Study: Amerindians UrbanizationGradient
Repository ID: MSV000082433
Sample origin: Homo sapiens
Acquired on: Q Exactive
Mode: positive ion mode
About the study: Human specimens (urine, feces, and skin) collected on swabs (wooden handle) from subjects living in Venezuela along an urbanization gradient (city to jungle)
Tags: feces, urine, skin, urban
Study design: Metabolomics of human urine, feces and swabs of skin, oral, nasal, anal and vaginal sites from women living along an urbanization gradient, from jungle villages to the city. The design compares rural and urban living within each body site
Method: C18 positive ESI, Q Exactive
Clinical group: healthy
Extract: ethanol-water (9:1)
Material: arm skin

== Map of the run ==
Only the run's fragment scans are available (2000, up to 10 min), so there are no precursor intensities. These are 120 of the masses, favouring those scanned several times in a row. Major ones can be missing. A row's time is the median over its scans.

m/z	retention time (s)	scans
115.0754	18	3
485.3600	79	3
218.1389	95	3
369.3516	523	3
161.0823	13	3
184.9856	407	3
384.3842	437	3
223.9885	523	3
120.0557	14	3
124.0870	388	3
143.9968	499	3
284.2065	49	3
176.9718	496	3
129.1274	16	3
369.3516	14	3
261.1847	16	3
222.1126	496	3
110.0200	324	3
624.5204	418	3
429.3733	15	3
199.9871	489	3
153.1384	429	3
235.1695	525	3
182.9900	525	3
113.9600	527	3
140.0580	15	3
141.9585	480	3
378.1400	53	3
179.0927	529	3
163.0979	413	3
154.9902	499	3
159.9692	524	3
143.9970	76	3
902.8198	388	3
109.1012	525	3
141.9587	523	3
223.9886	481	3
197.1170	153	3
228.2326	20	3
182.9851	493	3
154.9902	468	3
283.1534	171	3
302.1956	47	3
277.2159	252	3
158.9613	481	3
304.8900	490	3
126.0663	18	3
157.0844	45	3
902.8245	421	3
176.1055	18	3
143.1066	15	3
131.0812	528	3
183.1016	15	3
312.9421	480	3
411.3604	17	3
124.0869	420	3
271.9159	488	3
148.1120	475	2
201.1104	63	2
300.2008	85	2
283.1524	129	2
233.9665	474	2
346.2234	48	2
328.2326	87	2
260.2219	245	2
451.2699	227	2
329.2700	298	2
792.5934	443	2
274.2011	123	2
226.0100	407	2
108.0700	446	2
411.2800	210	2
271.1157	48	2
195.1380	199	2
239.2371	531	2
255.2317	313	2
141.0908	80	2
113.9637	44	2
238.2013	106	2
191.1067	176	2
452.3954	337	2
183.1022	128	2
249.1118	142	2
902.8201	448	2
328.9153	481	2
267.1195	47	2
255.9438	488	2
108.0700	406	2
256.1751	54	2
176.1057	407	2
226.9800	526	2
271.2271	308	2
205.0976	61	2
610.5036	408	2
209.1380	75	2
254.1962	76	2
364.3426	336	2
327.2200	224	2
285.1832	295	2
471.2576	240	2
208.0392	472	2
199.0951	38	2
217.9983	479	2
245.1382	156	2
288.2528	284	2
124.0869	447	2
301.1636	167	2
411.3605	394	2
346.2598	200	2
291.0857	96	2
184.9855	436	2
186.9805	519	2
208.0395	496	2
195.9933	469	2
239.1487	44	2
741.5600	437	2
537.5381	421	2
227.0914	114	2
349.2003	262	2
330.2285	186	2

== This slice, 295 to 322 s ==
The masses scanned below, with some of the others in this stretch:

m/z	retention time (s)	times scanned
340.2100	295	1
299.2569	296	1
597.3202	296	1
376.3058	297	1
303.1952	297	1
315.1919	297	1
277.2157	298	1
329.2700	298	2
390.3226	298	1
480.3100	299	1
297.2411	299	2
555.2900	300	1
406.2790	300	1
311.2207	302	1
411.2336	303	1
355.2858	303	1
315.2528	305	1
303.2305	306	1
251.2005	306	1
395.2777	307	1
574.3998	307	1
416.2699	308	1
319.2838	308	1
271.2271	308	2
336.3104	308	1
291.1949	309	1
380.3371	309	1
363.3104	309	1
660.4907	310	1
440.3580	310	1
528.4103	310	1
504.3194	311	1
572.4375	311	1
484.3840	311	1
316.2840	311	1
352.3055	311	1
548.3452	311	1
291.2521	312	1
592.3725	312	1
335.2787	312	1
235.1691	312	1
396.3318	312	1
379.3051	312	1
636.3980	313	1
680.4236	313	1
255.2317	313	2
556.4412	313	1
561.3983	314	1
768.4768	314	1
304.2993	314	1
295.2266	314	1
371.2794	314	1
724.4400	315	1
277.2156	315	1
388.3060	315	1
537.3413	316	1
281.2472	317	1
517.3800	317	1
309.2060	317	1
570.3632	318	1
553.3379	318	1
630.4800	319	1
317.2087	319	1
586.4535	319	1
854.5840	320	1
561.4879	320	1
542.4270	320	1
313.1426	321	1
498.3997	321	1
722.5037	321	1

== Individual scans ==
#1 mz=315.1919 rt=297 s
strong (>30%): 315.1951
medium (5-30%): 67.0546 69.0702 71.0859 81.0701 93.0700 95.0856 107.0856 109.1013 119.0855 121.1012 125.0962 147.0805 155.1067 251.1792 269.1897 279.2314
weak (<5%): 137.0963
Tentative composition C18H28NaO3+.
Fragment ions: 67.0546: C5H7+; 69.0702: C5H9+; 71.0859: C5H11+; 81.0701: C6H9+; 93.0700: C7H9+; 95.0856: C7H11+; 107.0856: C8H11+; 109.1013: C8H13+; 119.0855: C9H11+; 125.0962: C8H13O+; 137.0963: C9H13O+; 147.0805: C10H11O+; 155.1067: C9H15O2+; 315.1951: C18H28NaO3+ precursor

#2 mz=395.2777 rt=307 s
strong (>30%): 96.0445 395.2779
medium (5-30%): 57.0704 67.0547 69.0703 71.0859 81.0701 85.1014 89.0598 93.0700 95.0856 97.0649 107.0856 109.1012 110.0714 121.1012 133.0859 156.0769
Tentative composition C23H39O5+.
Fragment ions: 57.0704: C4H9+; 67.0547: C5H7+; 69.0703: C5H9+; 71.0859: C5H11+; 81.0701: C6H9+; 85.1014: C6H13+; 93.0700: C7H9+; 95.0856: C7H11+; 97.0649: C6H9O+; 107.0856: C8H11+; 109.1012: C8H13+; 395.2779: C23H39O5+ precursor

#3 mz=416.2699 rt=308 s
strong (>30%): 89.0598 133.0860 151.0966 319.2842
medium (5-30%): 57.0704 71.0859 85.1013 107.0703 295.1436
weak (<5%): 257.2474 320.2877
Tentatively 2-[2-(2-dodecoxyethoxy)ethoxy]ethyl hydrogen sulfate, CCCCCCCCCCCCOCCOCCOCCOS(=O)(=O)O or a related isomer (C18H38O7S, [M+NH4]+). Likely class: Organic sulfuric acids and derivatives.
Fragment ions: 57.0704: C4H9+; 71.0859: C5H11+; 85.1013: C6H13+; 89.0598: C4H9O2+; 107.0703: C4H11O3+; 133.0860: C6H13O3+; 151.0966: C6H15O4+; 319.2842: C18H39O4+

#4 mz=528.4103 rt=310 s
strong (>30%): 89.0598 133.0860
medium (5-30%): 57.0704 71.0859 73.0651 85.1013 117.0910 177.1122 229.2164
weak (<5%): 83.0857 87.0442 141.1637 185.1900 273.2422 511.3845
Likely CCCCCCCCCCOCCOCCOCCOCCOCCOCCOCCOCCO or a close isomer (C26H54O9, [M+NH4]+). Likely class: Organooxygen compounds.
Fragment ions: 57.0704: C4H9+; 71.0859: C5H11+; 73.0651: C4H9O+; 85.1013: C6H13+; 87.0442: C4H7O2+; 89.0598: C4H9O2+; 117.0910: C6H13O2+; 133.0860: C6H13O3+; 177.1122: C8H17O4+; 229.2164: C14H29O2+; 511.3845: C26H55O9+

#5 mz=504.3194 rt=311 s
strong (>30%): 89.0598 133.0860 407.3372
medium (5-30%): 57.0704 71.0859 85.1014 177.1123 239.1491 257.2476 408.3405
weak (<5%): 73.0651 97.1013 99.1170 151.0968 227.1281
Likely C12-alkyl-5-ethoxy-sulfate, CCCCCCCCCCCCOCCOCCOCCOCCOCCOS(=O)(=O)O or a close isomer (C22H46O9S, [M+NH4]+). Likely class: Organic sulfuric acids and derivatives.
Fragment ions: 57.0704: C4H9+; 71.0859: C5H11+; 73.0651: C4H9O+; 85.1014: C6H13+; 89.0598: C4H9O2+; 97.1013: C7H13+; 133.0860: C6H13O3+; 151.0968: C6H15O4+; 177.1123: C8H17O4+; 239.1491: C10H23O6+; 257.2476: C16H33O2+; 407.3372: C22H47O6+

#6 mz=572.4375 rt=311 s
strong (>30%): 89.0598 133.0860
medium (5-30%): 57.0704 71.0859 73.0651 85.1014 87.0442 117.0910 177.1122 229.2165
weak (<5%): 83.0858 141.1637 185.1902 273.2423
Tentatively CCCCCCCCCCOCCOCCOCCOCCOCCOCCOCCOCCOCCO or a related isomer (C28H58O10, [M+NH4]+). Likely class: Organooxygen compounds.
Fragment ions: 57.0704: C4H9+; 71.0859: C5H11+; 73.0651: C4H9O+; 85.1014: C6H13+; 87.0442: C4H7O2+; 89.0598: C4H9O2+; 117.0910: C6H13O2+; 133.0860: C6H13O3+; 177.1122: C8H17O4+; 229.2165: C14H29O2+

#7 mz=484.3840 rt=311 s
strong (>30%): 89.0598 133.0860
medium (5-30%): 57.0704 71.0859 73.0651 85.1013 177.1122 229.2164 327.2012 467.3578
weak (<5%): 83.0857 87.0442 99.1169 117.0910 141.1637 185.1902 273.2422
Tentatively CCCCCCCCCCOCCOCCOCCOCCOCCOCCOCCO or a related isomer (C24H50O8, [M+NH4]+). Likely class: Organooxygen compounds.
Fragment ions: 57.0704: C4H9+; 71.0859: C5H11+; 73.0651: C4H9O+; 85.1013: C6H13+; 89.0598: C4H9O2+; 117.0910: C6H13O2+; 133.0860: C6H13O3+; 177.1122: C8H17O4+; 229.2164: C14H29O2+; 327.2012: C14H31O8+; 467.3578: C24H51O8+

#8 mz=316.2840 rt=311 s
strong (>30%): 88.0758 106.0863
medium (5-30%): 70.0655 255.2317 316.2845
Likely N,N-bis(2-hydroxyethyl)tetradecanamide, CCCCCCCCCCCCCC(=O)N(CCO)CCO or a close isomer (C18H37NO3, [M+H]+). Likely class: Fatty Acyls.
Fragment ions: 70.0655: C4H8N+; 88.0758: C4H10NO+; 106.0863: C4H12NO2+; 255.2317: C16H31O2+; 316.2845: C18H38NO3+ precursor

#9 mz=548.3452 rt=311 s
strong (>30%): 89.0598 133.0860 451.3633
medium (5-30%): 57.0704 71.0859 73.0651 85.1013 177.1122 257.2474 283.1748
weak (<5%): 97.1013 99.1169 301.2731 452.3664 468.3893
Tentatively CCCCCCCCCCCCOCCOCCOCCOCCOCCOCCOS(=O)(=O)O or a related isomer (C24H50O10S, [M+NH4]+). Likely class: Organic sulfuric acids and derivatives.
Fragment ions: 57.0704: C4H9+; 71.0859: C5H11+; 73.0651: C4H9O+; 85.1013: C6H13+; 89.0598: C4H9O2+; 97.1013: C7H13+; 133.0860: C6H13O3+; 177.1122: C8H17O4+; 257.2474: C16H33O2+; 283.1748: C12H27O7+; 451.3633: C24H51O7+

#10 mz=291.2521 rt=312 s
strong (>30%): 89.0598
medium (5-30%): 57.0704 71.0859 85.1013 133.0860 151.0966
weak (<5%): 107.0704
Tentatively 2-[2-(2-decoxyethoxy)ethoxy]ethanol, CCCCCCCCCCOCCOCCOCCO or a related isomer (C16H34O4, [M+H]+). Likely class: Organooxygen compounds.
Fragment ions: 57.0704: C4H9+; 71.0859: C5H11+; 85.1013: C6H13+; 107.0704: C4H11O3+; 151.0966: C6H15O4+

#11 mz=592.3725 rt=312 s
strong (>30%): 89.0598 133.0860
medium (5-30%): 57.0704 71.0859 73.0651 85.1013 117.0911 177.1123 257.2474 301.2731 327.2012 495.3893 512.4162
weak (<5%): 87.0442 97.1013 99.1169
Tentatively CCCCCCCCCCCCOCCOCCOCCOCCOCCOCCOCCOS(=O)(=O)O or a related isomer (C26H54O11S, [M+NH4]+). Likely class: Organic sulfuric acids and derivatives.
Fragment ions: 57.0704: C4H9+; 71.0859: C5H11+; 73.0651: C4H9O+; 85.1013: C6H13+; 89.0598: C4H9O2+; 97.1013: C7H13+; 117.0911: C6H13O2+; 133.0860: C6H13O3+; 177.1123: C8H17O4+; 257.2474: C16H33O2+; 301.2731: C18H37O3+; 327.2012: C14H31O8+; 495.3893: C26H55O8+

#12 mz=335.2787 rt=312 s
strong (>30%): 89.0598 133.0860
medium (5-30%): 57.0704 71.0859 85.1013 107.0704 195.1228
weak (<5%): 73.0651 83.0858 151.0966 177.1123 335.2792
Tentatively 2-[2-[2-(2-decoxyethoxy)ethoxy]ethoxy]ethanol, CCCCCCCCCCOCCOCCOCCOCCO or a related isomer (C18H38O5, [M+H]+). Likely class: Organooxygen compounds.
Fragment ions: 57.0704: C4H9+; 71.0859: C5H11+; 85.1013: C6H13+; 107.0704: C4H11O3+; 151.0966: C6H15O4+; 195.1228: C8H19O5+; 335.2792: C18H39O5+ precursor

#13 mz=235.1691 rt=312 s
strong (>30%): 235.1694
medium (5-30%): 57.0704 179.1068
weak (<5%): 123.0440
Tentatively 3,5-Ditert-butyl-4-hydroxybenzaldehyde, CC(C)(C)c1cc(C=O)cc(C(C)(C)C)c1O or a related isomer (C15H22O2, [M+H]+).
Candidates for C15H22O2 [M+H]+, with the chance of each: 0.44 3,5-Ditert-butyl-4-hydroxybenzaldehyde, CC(C)(C)c1cc(C=O)cc(C(C)(C)C)c1O; 0.06 3,5-Di-tert-butylsalicylaldehyde, CC(C)(C)c1cc(C=O)c(O)c(C(C)(C)C)c1; 0.50 not listed
Fragment ions: 57.0704: C4H9+; 123.0440: C7H7O2+; 179.1068: C11H15O2+; 235.1694: C15H23O2+ precursor

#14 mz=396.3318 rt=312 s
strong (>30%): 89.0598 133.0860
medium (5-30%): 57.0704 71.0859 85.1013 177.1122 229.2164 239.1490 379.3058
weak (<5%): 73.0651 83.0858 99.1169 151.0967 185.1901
Tentatively 2-[2-[2-[2-(2-decoxyethoxy)ethoxy]ethoxy]ethoxy]ethanol, CCCCCCCCCCOCCOCCOCCOCCOCCO or a related isomer (C20H42O6, [M+NH4]+). Likely class: Organooxygen compounds.
Fragment ions: 57.0704: C4H9+; 71.0859: C5H11+; 73.0651: C4H9O+; 85.1013: C6H13+; 89.0598: C4H9O2+; 133.0860: C6H13O3+; 177.1122: C8H17O4+; 239.1490: C10H23O6+; 379.3058: C20H43O6+

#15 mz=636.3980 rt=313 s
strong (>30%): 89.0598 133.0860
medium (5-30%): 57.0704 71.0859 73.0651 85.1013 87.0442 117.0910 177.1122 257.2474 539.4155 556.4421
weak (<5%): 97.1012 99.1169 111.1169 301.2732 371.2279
Ion C28H62NO12S+, likely [M+NH4]+ of C28H58O12S; structure open. Likely class: Organic sulfuric acids and derivatives.
Candidates for C28H58O12S [M+NH4]+, with the chance of each: 0.50 CCCCCCCCCCCCOCCOCCOCCOCCOCCOCCOCCOCCOS(=O)(=O)O; 0.50 not listed
Fragment ions: 57.0704: C4H9+; 71.0859: C5H11+; 73.0651: C4H9O+; 85.1013: C6H13+; 87.0442: C4H7O2+; 89.0598: C4H9O2+; 97.1012: C7H13+; 117.0910: C6H13O2+; 133.0860: C6H13O3+; 177.1122: C8H17O4+; 257.2474: C16H33O2+; 301.2732: C18H37O3+; 371.2279: C16H35O9+; 539.4155: C28H59O9+

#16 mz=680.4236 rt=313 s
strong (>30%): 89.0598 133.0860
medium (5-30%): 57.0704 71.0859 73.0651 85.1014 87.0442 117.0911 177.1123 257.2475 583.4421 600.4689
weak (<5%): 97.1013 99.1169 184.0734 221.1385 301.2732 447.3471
Tentatively CCCCCCCCCCCCOCCOCCOCCOCCOCCOCCOCCOCCOCCOS(=O)(=O)O or a related isomer (C30H62O13S, [M+NH4]+). Likely class: Organic sulfuric acids and derivatives.
Fragment ions: 57.0704: C4H9+; 71.0859: C5H11+; 73.0651: C4H9O+; 85.1014: C6H13+; 87.0442: C4H7O2+; 89.0598: C4H9O2+; 117.0911: C6H13O2+; 133.0860: C6H13O3+; 177.1123: C8H17O4+; 257.2475: C16H33O2+; 301.2732: C18H37O3+; 583.4421: C30H63O10+

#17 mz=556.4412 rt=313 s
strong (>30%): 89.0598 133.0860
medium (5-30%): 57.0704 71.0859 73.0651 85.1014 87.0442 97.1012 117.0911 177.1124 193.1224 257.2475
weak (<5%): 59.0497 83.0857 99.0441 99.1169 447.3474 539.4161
Likely Octaethylene glycol monododecyl ether, CCCCCCCCCCCCOCCOCCOCCOCCOCCOCCOCCOCCO or a close isomer (C28H58O9, [M+NH4]+). Likely class: Organooxygen compounds.
Fragment ions: 57.0704: C4H9+; 71.0859: C5H11+; 73.0651: C4H9O+; 85.1014: C6H13+; 87.0442: C4H7O2+; 89.0598: C4H9O2+; 97.1012: C7H13+; 117.0911: C6H13O2+; 133.0860: C6H13O3+; 177.1124: C8H17O4+; 193.1224: C12H17O2+; 257.2475: C16H33O2+; 539.4161: C28H59O9+

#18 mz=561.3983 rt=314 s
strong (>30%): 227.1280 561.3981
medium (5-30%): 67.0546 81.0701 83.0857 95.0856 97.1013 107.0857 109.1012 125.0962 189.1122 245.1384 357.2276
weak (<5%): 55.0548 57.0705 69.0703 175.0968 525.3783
Appears at about the same time as scan 17, and the two masses fit one molecule, C28H58O9, as [M+NH4]+ there and [M+Na]+ here. Tentatively Octaethylene glycol monododecyl ether, CCCCCCCCCCCCOCCOCCOCCOCCOCCOCCOCCOCCO or a related isomer (C28H58O9, [M+Na]+). Likely class: Organooxygen compounds. This ion alone may not settle the call.
Fragment ions: 55.0548: C4H7+; 57.0705: C4H9+; 67.0546: C5H7+; 69.0703: C5H9+; 81.0701: C6H9+; 83.0857: C6H11+; 95.0856: C7H11+; 97.1013: C7H13+; 107.0857: C8H11+; 109.1012: C8H13+; 125.0962: C8H13O+; 175.0968: C8H15O4+; 189.1122: C9H17O4+; 227.1280: C12H19O4+; 245.1384: C12H21O5+; 561.3981: C28H58NaO9+ precursor

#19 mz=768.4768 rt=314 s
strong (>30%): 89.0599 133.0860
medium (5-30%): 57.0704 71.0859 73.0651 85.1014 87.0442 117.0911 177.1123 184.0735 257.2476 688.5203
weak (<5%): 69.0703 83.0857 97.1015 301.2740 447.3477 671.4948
Tentative composition C34H74NO15S+.
Candidates for C34H70O15S [M+NH4]+, with the chance of each: 0.49 CCCCCCCCCCCCOCCOCCOCCOCCOCCOCCOCCOCCOCCOCCOCCOS(=O)(=O)O; 0.51 not listed
Fragment ions: 57.0704: C4H9+; 71.0859: C5H11+; 73.0651: C4H9O+; 85.1014: C6H13+; 87.0442: C4H7O2+; 89.0599: C4H9O2+; 97.1015: C7H13+; 117.0911: C6H13O2+; 133.0860: C6H13O3+; 177.1123: C8H17O4+; 257.2476: C16H33O2+; 301.2740: C18H37O3+; 671.4948: C34H71O12+

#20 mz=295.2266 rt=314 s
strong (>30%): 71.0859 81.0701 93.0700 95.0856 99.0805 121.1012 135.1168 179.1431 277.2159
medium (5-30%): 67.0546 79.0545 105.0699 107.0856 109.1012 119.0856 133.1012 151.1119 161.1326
[M+H]+ of FA 18:3;O, C18H30O3; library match, given at the level the spectrum supports. Compound class: fatty acid.
Fragment ions: 67.0546: C5H7+; 71.0859: C5H11+; 79.0545: C6H7+; 81.0701: C6H9+; 93.0700: C7H9+; 95.0856: C7H11+; 99.0805: C6H11O+; 105.0699: C8H9+; 107.0856: C8H11+; 109.1012: C8H13+; 119.0856: C9H11+; 133.1012: C10H13+; 135.1168: C10H15+; 151.1119: C10H15O+; 161.1326: C12H17+; 179.1431: C12H19O+; 277.2159: C18H29O2+

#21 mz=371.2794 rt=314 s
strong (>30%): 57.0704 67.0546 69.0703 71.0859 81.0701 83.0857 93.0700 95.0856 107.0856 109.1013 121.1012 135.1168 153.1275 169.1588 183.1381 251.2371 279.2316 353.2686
A weak lead: MG 18:2;O, C21H38O5, [M+H]+.
Fragment ions: 57.0704: C4H9+; 67.0546: C5H7+; 69.0703: C5H9+; 71.0859: C5H11+; 81.0701: C6H9+; 83.0857: C6H11+; 93.0700: C7H9+; 95.0856: C7H11+; 107.0856: C8H11+; 109.1013: C8H13+; 135.1168: C10H15+; 153.1275: C10H17O+; 169.1588: C11H21O+; 183.1381: C11H19O2+; 251.2371: C17H31O+; 279.2316: C18H31O2+; 353.2686: C21H37O4+

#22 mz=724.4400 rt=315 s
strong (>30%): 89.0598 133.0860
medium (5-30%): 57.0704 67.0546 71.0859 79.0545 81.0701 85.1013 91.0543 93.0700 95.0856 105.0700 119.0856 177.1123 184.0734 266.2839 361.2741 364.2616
Fragments with one fitting formula: 119.0856 C9H11+, 105.0700 C8H9+, 95.0856 C7H11+, 93.0700 C7H9+, 91.0543 C7H7+, 89.0598 C4H9O2+, 85.1013 C6H13+, 81.0701 C6H9+, 79.0545 C6H7+, 71.0859 C5H11+, 67.0546 C5H7+, 57.0704 C4H9+. Often a marker: 89.0598 (polyethylene glycol unit); isomers are possible. Candidate ion formulas, none certain: C35H67NO12P+ 0.28.

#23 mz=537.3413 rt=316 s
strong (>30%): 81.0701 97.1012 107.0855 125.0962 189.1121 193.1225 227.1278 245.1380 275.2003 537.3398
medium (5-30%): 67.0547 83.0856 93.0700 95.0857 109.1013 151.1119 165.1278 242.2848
Tentative composition C28H50NaO8+.
Fragment ions: 67.0547: C5H7+; 81.0701: C6H9+; 83.0856: C6H11+; 93.0700: C7H9+; 95.0857: C7H11+; 97.1012: C7H13+; 107.0855: C8H11+; 109.1013: C8H13+; 125.0962: C8H13O+; 151.1119: C10H15O+; 165.1278: C11H17O+; 189.1121: C9H17O4+; 193.1225: C12H17O2+; 227.1278: C12H19O4+; 245.1380: C12H21O5+; 275.2003: C18H27O2+; 537.3398: C28H50NaO8+ precursor

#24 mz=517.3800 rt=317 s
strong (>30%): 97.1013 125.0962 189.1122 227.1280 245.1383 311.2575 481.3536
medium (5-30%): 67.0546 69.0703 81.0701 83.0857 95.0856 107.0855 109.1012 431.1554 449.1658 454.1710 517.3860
Fragments with one fitting formula: 109.1012 C8H13+, 107.0855 C8H11+, 97.1013 C7H13+, 95.0856 C7H11+, 83.0857 C6H11+, 81.0701 C6H9+, 69.0703 C5H9+, 67.0546 C5H7+.

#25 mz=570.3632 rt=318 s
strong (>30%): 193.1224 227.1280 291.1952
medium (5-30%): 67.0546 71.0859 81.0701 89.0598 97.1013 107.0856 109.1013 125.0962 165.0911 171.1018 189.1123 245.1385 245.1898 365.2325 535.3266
Tentative composition C28H53NNaO9+. This ion alone may not settle the call.
Fragment ions: 67.0546: C5H7+; 71.0859: C5H11+; 81.0701: C6H9+; 89.0598: C4H9O2+; 97.1013: C7H13+; 107.0856: C8H11+; 109.1013: C8H13+; 125.0962: C8H13O+; 165.0911: C10H13O2+; 171.1018: C9H15O3+; 189.1123: C9H17O4+; 193.1224: C12H17O2+; 227.1280: C12H19O4+; 245.1385: C12H21O5+; 245.1898: C17H25O+; 291.1952: C18H27O3+

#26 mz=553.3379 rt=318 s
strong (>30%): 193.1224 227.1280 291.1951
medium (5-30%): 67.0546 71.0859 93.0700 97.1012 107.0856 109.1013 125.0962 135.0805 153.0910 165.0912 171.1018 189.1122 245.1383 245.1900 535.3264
Tentative composition C28H50NaO9+.
Fragment ions: 67.0546: C5H7+; 71.0859: C5H11+; 93.0700: C7H9+; 97.1012: C7H13+; 107.0856: C8H11+; 109.1013: C8H13+; 125.0962: C8H13O+; 135.0805: C9H11O+; 153.0910: C9H13O2+; 165.0912: C10H13O2+; 171.1018: C9H15O3+; 189.1122: C9H17O4+; 193.1224: C12H17O2+; 227.1280: C12H19O4+; 245.1383: C12H21O5+; 245.1900: C17H25O+; 535.3264: C28H48NaO8+

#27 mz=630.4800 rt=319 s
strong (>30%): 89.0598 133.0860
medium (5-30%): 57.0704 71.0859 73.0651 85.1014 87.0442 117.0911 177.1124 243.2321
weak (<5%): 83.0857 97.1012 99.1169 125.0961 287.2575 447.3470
Tentatively CCCCCCCCCCCOCCOCCOCCOCCOCCOCCOCCOCCOCCOCCO or a related isomer (C31H64O11, [M+NH4]+). Likely class: Organooxygen compounds.
Fragment ions: 57.0704: C4H9+; 71.0859: C5H11+; 73.0651: C4H9O+; 85.1014: C6H13+; 87.0442: C4H7O2+; 89.0598: C4H9O2+; 97.1012: C7H13+; 99.1169: C7H15+; 117.0911: C6H13O2+; 133.0860: C6H13O3+; 177.1124: C8H17O4+; 243.2321: C15H31O2+

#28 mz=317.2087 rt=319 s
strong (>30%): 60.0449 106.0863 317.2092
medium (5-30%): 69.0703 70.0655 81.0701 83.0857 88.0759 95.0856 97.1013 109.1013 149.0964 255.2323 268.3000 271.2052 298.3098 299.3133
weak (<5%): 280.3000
Comes out with scan 20, and together they fit one molecule, C18H30O3, as [M+H]+ there and [M+Na]+ here. Going by this scan only: Tentative composition C15H29N2O5+. This spectrum alone may not be enough to confirm it.
Fragment ions: 60.0449: C2H6NO+; 69.0703: C5H9+; 70.0655: C4H8N+; 81.0701: C6H9+; 83.0857: C6H11+; 88.0759: C4H10NO+; 95.0856: C7H11+; 97.1013: C7H13+; 106.0863: C4H12NO2+; 109.1013: C8H13+; 149.0964: C10H13O+; 317.2092: C15H29N2O5+ precursor

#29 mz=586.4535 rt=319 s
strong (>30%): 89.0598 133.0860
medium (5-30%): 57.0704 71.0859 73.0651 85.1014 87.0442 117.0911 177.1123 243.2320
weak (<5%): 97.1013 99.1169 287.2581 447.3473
Tentatively CCCCCCCCCCCOCCOCCOCCOCCOCCOCCOCCOCCOCCO or a related isomer (C29H60O10, [M+NH4]+). Likely class: Organooxygen compounds.
Fragment ions: 57.0704: C4H9+; 71.0859: C5H11+; 73.0651: C4H9O+; 85.1014: C6H13+; 87.0442: C4H7O2+; 89.0598: C4H9O2+; 97.1013: C7H13+; 99.1169: C7H15+; 117.0911: C6H13O2+; 133.0860: C6H13O3+; 177.1123: C8H17O4+; 243.2320: C15H31O2+

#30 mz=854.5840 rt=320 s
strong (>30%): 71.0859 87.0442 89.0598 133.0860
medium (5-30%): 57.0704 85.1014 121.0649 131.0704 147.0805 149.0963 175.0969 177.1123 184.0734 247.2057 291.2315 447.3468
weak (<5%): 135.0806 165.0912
Tentatively CCCCCCCCCc1ccc(OCCOCCOCCOCCOCCOCCOCCOCCOCCOCCOCCOCCOCCOCCO)cc1 or a related isomer (C43H80O15, [M+NH4]+). Likely class: Phenol ethers.
Candidates for C43H80O15 [M+NH4]+, with the chance of each: 0.33 CCCCCCCCCc1ccc(OCCOCCOCCOCCOCCOCCOCCOCCOCCOCCOCCOCCOCCOCCO)cc1; 0.06 CCC(C)CCC(CC)c1ccc(OCCOCCOCCOCCOCCOCCOCCOCCOCCOCCOCCOCCOCCOCCO)cc1; 0.04 CCCCCCC(C)(C)c1ccc(OCCOCCOCCOCCOCCOCCOCCOCCOCCOCCOCCOCCOCCOCCO)cc1; 0.57 not listed
Fragment ions: 57.0704: C4H9+; 71.0859: C5H11+; 85.1014: C6H13+; 87.0442: C4H7O2+; 89.0598: C4H9O2+; 121.0649: C8H9O+; 131.0704: C6H11O3+; 133.0860: C6H13O3+; 135.0806: C9H11O+; 147.0805: C10H11O+; 149.0963: C10H13O+; 165.0912: C10H13O2+; 175.0969: C8H15O4+; 177.1123: C8H17O4+; 247.2057: C17H27O+; 291.2315: C19H31O2+; 447.3468: C28H47O4+

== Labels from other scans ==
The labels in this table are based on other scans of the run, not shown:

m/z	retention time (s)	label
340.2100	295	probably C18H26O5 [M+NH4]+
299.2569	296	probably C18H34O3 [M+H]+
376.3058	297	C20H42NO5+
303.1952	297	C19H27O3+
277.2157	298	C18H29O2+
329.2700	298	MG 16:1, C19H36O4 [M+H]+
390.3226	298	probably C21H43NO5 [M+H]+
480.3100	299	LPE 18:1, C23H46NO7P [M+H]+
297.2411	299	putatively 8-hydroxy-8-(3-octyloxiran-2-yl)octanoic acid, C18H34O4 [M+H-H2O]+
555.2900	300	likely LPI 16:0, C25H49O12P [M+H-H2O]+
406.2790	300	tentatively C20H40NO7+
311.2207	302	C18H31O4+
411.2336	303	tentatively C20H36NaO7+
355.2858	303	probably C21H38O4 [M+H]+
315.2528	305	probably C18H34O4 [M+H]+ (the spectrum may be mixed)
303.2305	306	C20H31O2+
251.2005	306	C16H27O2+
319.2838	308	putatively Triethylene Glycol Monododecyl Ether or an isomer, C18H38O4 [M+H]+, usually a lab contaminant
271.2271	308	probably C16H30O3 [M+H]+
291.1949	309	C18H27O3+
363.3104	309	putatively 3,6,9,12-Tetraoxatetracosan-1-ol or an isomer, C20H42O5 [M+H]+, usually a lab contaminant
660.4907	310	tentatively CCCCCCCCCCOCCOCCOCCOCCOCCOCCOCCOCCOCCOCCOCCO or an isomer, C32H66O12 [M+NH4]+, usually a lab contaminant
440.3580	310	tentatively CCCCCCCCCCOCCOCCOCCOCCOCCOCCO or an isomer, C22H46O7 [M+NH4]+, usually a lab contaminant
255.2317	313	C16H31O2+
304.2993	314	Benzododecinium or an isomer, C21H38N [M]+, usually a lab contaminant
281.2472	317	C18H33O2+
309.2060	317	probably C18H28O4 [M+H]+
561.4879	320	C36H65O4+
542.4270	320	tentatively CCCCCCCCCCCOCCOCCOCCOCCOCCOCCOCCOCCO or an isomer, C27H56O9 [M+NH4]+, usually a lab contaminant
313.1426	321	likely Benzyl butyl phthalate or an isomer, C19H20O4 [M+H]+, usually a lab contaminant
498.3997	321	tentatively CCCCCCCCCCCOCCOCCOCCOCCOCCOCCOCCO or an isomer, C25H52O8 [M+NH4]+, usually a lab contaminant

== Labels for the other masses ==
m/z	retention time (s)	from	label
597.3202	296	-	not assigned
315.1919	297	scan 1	tentatively C18H28NaO3+
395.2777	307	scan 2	tentatively C23H39O5+
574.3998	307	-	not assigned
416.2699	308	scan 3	tentatively 2-[2-(2-dodecoxyethoxy)ethoxy]ethyl hydrogen sulfate or an isomer, C18H38O7S [M+NH4]+, usually a lab contaminant
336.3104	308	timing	probably [M+NH4]+ of the molecule that gives 319.2838 (putatively Triethylene Glycol Monododecyl Ether or an isomer), usually a lab contaminant
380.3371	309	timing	probably [M+NH4]+ of the molecule that gives 363.3104 (putatively 3,6,9,12-Tetraoxatetracosan-1-ol or an isomer), usually a lab contaminant
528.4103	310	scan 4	likely CCCCCCCCCCOCCOCCOCCOCCOCCOCCOCCOCCO or an isomer, C26H54O9 [M+NH4]+, usually a lab contaminant
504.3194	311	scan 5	likely C12-alkyl-5-ethoxy-sulfate or an isomer, C22H46O9S [M+NH4]+, usually a lab contaminant
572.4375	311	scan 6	tentatively CCCCCCCCCCOCCOCCOCCOCCOCCOCCOCCOCCOCCO or an isomer, C28H58O10 [M+NH4]+, usually a lab contaminant
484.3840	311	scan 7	tentatively CCCCCCCCCCOCCOCCOCCOCCOCCOCCOCCO or an isomer, C24H50O8 [M+NH4]+, usually a lab contaminant
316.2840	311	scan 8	likely N,N-bis(2-hydroxyethyl)tetradecanamide or an isomer, C18H37NO3 [M+H]+, usually a lab contaminant
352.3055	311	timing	probably [M+NH4]+ of the molecule that gives 335.2787 (C18H38O5), usually a lab contaminant
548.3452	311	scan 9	tentatively CCCCCCCCCCCCOCCOCCOCCOCCOCCOCCOS(=O)(=O)O or an isomer, C24H50O10S [M+NH4]+, usually a lab contaminant
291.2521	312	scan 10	tentatively 2-[2-(2-decoxyethoxy)ethoxy]ethanol or an isomer, C16H34O4 [M+H]+, usually a lab contaminant
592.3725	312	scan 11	tentatively CCCCCCCCCCCCOCCOCCOCCOCCOCCOCCOCCOS(=O)(=O)O or an isomer, C26H54O11S [M+NH4]+, usually a lab contaminant
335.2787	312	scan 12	tentatively 2-[2-[2-(2-decoxyethoxy)ethoxy]ethoxy]ethanol or an isomer, C18H38O5 [M+H]+, usually a lab contaminant
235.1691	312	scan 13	tentatively 3,5-Ditert-butyl-4-hydroxybenzaldehyde or an isomer, C15H22O2 [M+H]+, usually a lab contaminant
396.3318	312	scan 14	tentatively 2-[2-[2-[2-(2-decoxyethoxy)ethoxy]ethoxy]ethoxy]ethanol or an isomer, C20H42O6 [M+NH4]+, usually a lab contaminant
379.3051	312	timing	probably [M+H]+ of the molecule that gives 396.3318 (C20H42O6), usually a lab contaminant
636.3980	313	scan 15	probably C28H58O12S [M+NH4]+, in a PEG-type series, so probably a contaminant
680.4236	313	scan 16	tentatively CCCCCCCCCCCCOCCOCCOCCOCCOCCOCCOCCOCCOCCOS(=O)(=O)O or an isomer, C30H62O13S [M+NH4]+, usually a lab contaminant
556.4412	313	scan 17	likely Octaethylene glycol monododecyl ether or an isomer, C28H58O9 [M+NH4]+, usually a lab contaminant
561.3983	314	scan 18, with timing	probably [M+Na]+ of the molecule that gives 556.4412 (likely Octaethylene glycol monododecyl ether or an isomer), usually a lab contaminant
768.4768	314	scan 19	tentatively C34H74NO15S+
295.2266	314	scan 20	putatively FA 18:3;O, C18H30O3 [M+H]+
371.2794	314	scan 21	tentatively MG 18:2;O, C21H38O5 [M+H]+
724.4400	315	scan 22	not assigned
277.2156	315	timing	probably [M+H-H2O]+ of the molecule that gives 295.2266 (putatively FA 18:3;O)
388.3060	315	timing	probably [M+NH4]+ of the molecule that gives 371.2794 (tentatively MG 18:2;O)
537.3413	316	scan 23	tentatively C28H50NaO8+
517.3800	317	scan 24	not assigned
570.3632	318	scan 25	tentatively C28H53NNaO9+
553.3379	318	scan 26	tentatively C28H50NaO9+
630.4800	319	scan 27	tentatively CCCCCCCCCCCOCCOCCOCCOCCOCCOCCOCCOCCOCCOCCO or an isomer, C31H64O11 [M+NH4]+, usually a lab contaminant
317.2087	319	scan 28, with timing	tentatively C15H29N2O5+, though it may just be [M+Na]+ of the molecule that gives 295.2266 (putatively FA 18:3;O)
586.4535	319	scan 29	tentatively CCCCCCCCCCCOCCOCCOCCOCCOCCOCCOCCOCCOCCO or an isomer, C29H60O10 [M+NH4]+, usually a lab contaminant
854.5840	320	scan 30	tentatively CCCCCCCCCc1ccc(OCCOCCOCCOCCOCCOCCOCCOCCOCCOCCOCCOCCOCCOCCO)cc1 or an isomer, C43H80O15 [M+NH4]+, usually a lab contaminant
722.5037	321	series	likely an ethoxylated polymer, one of a series 44.026 Da apart in neutral mass

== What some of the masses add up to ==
- At 308 s, 2 masses probably come from one molecule, putatively Triethylene Glycol Monododecyl Ether or an isomer (C18H38O4), usually a lab contaminant: 319.2838 [M+H]+ and 336.3104 [M+NH4]+.
- At 309 s, 2 masses probably come from one molecule, putatively 3,6,9,12-Tetraoxatetracosan-1-ol or an isomer (C20H42O5), usually a lab contaminant: 363.3104 [M+H]+ and 380.3371 [M+NH4]+.
- At 312 s, 2 masses probably come from one molecule, tentatively 2-[2-[2-(2-decoxyethoxy)ethoxy]ethoxy]ethanol or an isomer (C18H38O5), usually a lab contaminant: 335.2787 [M+H]+ and 352.3055 [M+NH4]+.
- At 312 s, 2 masses probably come from one molecule, tentatively 2-[2-[2-[2-(2-decoxyethoxy)ethoxy]ethoxy]ethoxy]ethanol or an isomer (C20H42O6), usually a lab contaminant: 396.3318 [M+NH4]+ and 379.3051 [M+H]+.
- At 313 s, 2 masses probably come from one molecule, likely Octaethylene glycol monododecyl ether or an isomer (C28H58O9), usually a lab contaminant: 556.4412 [M+NH4]+ and 561.3983 [M+Na]+.
- At 314 s, 2 masses probably come from one molecule, putatively FA 18:3;O (C18H30O3): 295.2266 [M+H]+ and 277.2156 [M+H-H2O]+.
- At 314 s, 2 masses probably come from one molecule, tentatively MG 18:2;O (C21H38O5): 371.2794 [M+H]+ and 388.3060 [M+NH4]+.